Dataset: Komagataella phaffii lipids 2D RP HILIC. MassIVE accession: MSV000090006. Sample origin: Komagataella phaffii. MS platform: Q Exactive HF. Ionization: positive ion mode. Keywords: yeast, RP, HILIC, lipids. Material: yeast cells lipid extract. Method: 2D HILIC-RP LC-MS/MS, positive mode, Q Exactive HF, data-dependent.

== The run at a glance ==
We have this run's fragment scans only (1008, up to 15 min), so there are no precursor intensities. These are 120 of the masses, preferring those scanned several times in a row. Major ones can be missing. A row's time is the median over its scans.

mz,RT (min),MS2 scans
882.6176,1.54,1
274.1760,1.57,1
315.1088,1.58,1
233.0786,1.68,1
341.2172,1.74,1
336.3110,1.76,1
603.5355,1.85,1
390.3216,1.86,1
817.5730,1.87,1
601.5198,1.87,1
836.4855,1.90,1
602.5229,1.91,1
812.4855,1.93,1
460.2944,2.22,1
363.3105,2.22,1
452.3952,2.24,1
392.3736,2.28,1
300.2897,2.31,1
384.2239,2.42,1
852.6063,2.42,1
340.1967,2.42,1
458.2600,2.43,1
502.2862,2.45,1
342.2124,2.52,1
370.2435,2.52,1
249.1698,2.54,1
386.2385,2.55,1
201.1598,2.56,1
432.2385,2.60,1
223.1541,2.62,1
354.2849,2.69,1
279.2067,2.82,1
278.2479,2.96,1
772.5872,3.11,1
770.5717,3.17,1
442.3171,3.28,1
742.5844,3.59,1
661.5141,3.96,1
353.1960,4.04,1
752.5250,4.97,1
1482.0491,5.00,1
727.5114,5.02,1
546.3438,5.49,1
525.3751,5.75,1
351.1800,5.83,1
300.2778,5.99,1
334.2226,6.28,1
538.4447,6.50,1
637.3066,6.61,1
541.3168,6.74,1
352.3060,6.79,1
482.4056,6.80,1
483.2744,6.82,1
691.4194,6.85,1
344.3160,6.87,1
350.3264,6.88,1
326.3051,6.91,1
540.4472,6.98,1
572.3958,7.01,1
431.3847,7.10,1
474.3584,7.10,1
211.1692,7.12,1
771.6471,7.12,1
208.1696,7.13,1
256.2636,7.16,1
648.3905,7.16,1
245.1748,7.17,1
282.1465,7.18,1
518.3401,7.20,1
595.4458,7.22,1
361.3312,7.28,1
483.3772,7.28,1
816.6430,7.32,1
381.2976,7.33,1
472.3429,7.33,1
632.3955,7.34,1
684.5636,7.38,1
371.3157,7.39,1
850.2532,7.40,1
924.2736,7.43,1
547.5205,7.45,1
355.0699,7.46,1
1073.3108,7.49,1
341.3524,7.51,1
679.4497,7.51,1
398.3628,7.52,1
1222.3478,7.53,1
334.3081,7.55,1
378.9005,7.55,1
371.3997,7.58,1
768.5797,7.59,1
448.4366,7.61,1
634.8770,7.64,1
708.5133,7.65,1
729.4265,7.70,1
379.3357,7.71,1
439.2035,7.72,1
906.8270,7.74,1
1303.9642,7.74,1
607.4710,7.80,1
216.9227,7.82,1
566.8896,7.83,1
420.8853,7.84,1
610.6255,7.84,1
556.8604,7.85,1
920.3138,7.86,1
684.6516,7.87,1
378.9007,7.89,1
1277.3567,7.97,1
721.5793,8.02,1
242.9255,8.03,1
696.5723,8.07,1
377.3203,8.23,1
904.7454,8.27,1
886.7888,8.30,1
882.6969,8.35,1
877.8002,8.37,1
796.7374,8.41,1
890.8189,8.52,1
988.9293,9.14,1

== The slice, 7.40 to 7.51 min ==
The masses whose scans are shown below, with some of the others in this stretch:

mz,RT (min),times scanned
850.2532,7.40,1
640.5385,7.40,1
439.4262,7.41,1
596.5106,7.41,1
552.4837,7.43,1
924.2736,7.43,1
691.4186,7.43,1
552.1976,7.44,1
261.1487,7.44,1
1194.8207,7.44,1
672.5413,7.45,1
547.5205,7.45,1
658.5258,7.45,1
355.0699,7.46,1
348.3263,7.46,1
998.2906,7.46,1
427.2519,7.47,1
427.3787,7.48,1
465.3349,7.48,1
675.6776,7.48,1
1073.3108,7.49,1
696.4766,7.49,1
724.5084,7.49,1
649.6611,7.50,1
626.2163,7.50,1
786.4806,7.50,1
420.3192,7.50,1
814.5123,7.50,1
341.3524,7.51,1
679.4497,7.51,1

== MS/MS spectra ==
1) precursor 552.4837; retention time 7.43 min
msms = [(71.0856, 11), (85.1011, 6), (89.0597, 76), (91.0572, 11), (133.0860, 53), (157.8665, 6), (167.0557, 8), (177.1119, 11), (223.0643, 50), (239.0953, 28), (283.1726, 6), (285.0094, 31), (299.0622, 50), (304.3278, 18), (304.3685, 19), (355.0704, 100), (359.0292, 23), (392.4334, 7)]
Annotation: Composition C30H66NO7+; not identified further.

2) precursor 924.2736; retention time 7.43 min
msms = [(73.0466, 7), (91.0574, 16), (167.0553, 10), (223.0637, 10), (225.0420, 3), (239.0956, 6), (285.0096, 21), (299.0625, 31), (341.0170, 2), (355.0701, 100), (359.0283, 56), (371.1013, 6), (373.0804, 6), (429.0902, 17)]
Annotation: Reads as siloxane background ion. Estimated probability 0.95.

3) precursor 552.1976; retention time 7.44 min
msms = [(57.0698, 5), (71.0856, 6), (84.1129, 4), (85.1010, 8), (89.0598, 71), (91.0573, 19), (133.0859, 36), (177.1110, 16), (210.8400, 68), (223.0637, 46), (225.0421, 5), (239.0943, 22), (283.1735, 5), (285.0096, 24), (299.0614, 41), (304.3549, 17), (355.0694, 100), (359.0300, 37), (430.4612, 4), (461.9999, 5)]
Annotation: Reads as siloxane background ion. Estimated probability 0.95.

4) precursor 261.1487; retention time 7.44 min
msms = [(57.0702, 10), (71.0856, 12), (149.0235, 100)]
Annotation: Tentatively MEHP, CCCCC(CC)COC(=O)c1ccccc1C(=O)O (C16H22O4, [M+H-H2O]+). Estimated probability 0.65. Likely class: Benzene and substituted derivatives.
Assigned peaks: 57.0702: C4H9+; 71.0856: C5H11+; 149.0235: C8H5O3+
Possible structures for C16H22O4 [M+H-H2O]+ (probability): MEHP, CCCCC(CC)COC(=O)c1ccccc1C(=O)O 0.65; Octyl hydrogen phthalate, CCCCCCCCOC(=O)c1ccccc1C(=O)O 0.09; something else 0.26

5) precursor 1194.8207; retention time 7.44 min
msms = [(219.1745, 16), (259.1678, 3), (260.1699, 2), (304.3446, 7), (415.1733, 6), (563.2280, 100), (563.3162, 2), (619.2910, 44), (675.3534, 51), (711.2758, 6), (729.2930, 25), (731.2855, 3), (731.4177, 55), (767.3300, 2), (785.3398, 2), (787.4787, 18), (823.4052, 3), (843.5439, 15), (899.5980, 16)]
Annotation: Ion formula probably C73H112NO12+. Estimated probability 0.35.
Assigned peaks: 219.1745: C15H23O+; 415.1733: C23H27O7+; 675.3534: C40H51O9+; 729.2930: C41H45O12+; 731.4177: C44H59O9+; 787.4787: C48H67O9+

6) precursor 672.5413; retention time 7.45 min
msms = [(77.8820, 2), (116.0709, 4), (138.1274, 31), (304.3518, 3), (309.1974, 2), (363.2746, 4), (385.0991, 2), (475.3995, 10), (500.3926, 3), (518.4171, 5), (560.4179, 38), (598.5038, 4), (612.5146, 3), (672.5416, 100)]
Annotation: Candidate ion formulas, none certain: C38H74NO8+ 0.87. Top candidate: [M+H]+ of C38H73NO8. Assuming C38H74NO8+: fragments: 598.5038 C35H68NO6+, 560.4179 C30H58NO8+, 500.3926 C28H54NO6+, 475.3995 C27H55O6+, 363.2746 C19H39O6+, 138.1274 C9H16N+, 116.0709 C5H10NO2+.

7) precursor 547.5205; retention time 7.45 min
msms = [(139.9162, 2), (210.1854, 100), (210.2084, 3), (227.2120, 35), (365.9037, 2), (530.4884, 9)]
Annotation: Candidate ion formulas, none certain: C35H67N2O2+ 0.84. Assuming C35H67N2O2+: fragments: 227.2120 C13H27N2O+, 210.1854 C13H24NO+.

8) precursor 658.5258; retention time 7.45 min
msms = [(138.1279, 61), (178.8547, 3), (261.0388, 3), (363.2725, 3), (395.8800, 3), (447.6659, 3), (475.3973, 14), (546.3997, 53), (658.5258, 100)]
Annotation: Candidate ion formulas, none certain: C37H72NO8+ 0.80. Top candidate: [M+H]+ of C37H71NO8. Assuming C37H72NO8+: fragments: 546.3997 C29H56NO8+, 475.3973 C27H55O6+, 138.1279 C9H16N+.

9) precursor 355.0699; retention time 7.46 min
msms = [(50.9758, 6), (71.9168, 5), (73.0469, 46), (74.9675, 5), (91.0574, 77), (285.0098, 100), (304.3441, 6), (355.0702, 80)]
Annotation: Reads as siloxane background ion. Estimated probability 0.95.

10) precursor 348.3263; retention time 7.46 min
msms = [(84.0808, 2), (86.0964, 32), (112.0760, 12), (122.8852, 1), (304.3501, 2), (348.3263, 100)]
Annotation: Composition C23H42NO+; not identified further. Estimated probability 1.00.
Assigned peaks: 84.0808: C5H10N+; 86.0964: C5H12N+; 112.0760: C6H10NO+; 348.3263: C23H42NO+ (precursor)

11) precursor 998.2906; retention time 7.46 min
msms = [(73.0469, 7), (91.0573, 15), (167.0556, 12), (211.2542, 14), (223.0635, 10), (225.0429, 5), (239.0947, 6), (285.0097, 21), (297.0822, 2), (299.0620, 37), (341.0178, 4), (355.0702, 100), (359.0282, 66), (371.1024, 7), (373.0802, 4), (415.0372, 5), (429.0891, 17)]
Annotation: Reads as siloxane background ion. Estimated probability 0.95.

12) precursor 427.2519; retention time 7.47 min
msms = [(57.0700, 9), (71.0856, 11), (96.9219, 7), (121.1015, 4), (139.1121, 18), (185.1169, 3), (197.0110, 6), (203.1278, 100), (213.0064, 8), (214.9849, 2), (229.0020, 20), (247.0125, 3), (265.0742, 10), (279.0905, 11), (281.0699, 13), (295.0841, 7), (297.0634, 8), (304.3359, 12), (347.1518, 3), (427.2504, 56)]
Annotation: Low-mass fragments fit 139.1121 C9H15O+, 71.0856 C5H11+, 57.0700 C4H9+.

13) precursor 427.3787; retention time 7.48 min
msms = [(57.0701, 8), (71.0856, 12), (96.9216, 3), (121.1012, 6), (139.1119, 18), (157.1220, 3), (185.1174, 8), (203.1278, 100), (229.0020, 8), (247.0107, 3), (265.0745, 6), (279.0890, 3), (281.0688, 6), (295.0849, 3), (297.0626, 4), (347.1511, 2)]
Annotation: Ion C26H51O4+, likely [M+H]+ of C26H50O4; structure open. Estimated probability 0.96. Likely class: Fatty Acyls.
Assigned peaks: 57.0701: C4H9+; 71.0856: C5H11+; 121.1012: C9H13+; 139.1119: C9H15O+; 185.1174: C10H17O3+; 203.1278: C10H19O4+

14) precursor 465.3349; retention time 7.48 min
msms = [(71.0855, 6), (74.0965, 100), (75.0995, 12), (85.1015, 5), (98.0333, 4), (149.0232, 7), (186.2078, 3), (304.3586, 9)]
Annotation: Appears at about the same time as scan 13, and together they fit one molecule, C26H50O4, as [M+H]+ there and [M+K]+ here. The ion is then C26H50KO4+.

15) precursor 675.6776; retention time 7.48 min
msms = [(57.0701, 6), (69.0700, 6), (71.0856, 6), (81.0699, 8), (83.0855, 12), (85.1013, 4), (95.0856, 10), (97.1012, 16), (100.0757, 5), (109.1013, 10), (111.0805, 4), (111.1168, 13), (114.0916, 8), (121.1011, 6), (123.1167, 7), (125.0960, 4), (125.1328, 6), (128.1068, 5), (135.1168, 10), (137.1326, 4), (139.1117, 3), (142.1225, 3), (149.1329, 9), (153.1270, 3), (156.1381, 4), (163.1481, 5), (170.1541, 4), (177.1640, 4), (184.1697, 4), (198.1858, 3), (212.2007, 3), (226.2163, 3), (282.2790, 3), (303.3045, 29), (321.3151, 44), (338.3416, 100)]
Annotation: Composition C44H87N2O2+; not identified further. Estimated probability 0.99.
Assigned peaks: 57.0701: C4H9+; 69.0700: C5H9+; 71.0856: C5H11+; 81.0699: C6H9+; 83.0855: C6H11+; 85.1013: C6H13+; 95.0856: C7H11+; 97.1012: C7H13+; 100.0757: C5H10NO+; 109.1013: C8H13+; 111.1168: C8H15+; 114.0916: C6H12NO+; 121.1011: C9H13+; 123.1167: C9H15+; 125.1328: C9H17+; 128.1068: C7H14NO+; 135.1168: C10H15+; 137.1326: C10H17+; 149.1329: C11H17+; 163.1481: C12H19+; 303.3045: C22H39+; 321.3151: C22H41O+; 338.3416: C22H44NO+

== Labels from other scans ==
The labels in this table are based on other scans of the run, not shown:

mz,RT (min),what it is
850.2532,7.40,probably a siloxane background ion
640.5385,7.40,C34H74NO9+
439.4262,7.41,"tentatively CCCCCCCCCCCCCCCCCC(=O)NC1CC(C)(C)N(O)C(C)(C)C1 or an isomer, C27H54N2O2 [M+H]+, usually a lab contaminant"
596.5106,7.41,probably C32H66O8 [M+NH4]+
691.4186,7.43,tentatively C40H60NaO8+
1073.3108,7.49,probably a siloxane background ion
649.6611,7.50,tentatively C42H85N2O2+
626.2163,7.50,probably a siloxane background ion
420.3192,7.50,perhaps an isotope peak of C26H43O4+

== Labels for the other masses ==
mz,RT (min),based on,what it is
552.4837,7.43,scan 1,probably C30H66NO7+
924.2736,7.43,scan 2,probably a siloxane background ion
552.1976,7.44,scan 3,probably a siloxane background ion
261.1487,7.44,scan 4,"tentatively MEHP, C16H22O4 [M+H-H2O]+, usually a lab contaminant"
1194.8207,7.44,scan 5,tentatively C73H112NO12+
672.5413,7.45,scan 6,unknown
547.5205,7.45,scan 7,unknown
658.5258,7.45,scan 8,unknown
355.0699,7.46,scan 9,probably a siloxane background ion
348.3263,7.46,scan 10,C23H42NO+
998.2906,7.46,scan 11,probably a siloxane background ion
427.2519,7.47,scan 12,unknown
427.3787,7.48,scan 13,probably C26H50O4 [M+H]+
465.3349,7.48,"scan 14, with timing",probably [M+K]+ of the molecule that gives 427.3787 (C26H50O4)
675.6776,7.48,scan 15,C44H87N2O2+
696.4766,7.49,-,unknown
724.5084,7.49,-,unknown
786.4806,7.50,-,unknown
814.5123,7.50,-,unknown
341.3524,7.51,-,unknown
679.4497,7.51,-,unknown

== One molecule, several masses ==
- At 7.48 min, 2 masses probably come from one molecule, C26H50O4: 427.3787 [M+H]+ and 465.3349 [M+K]+.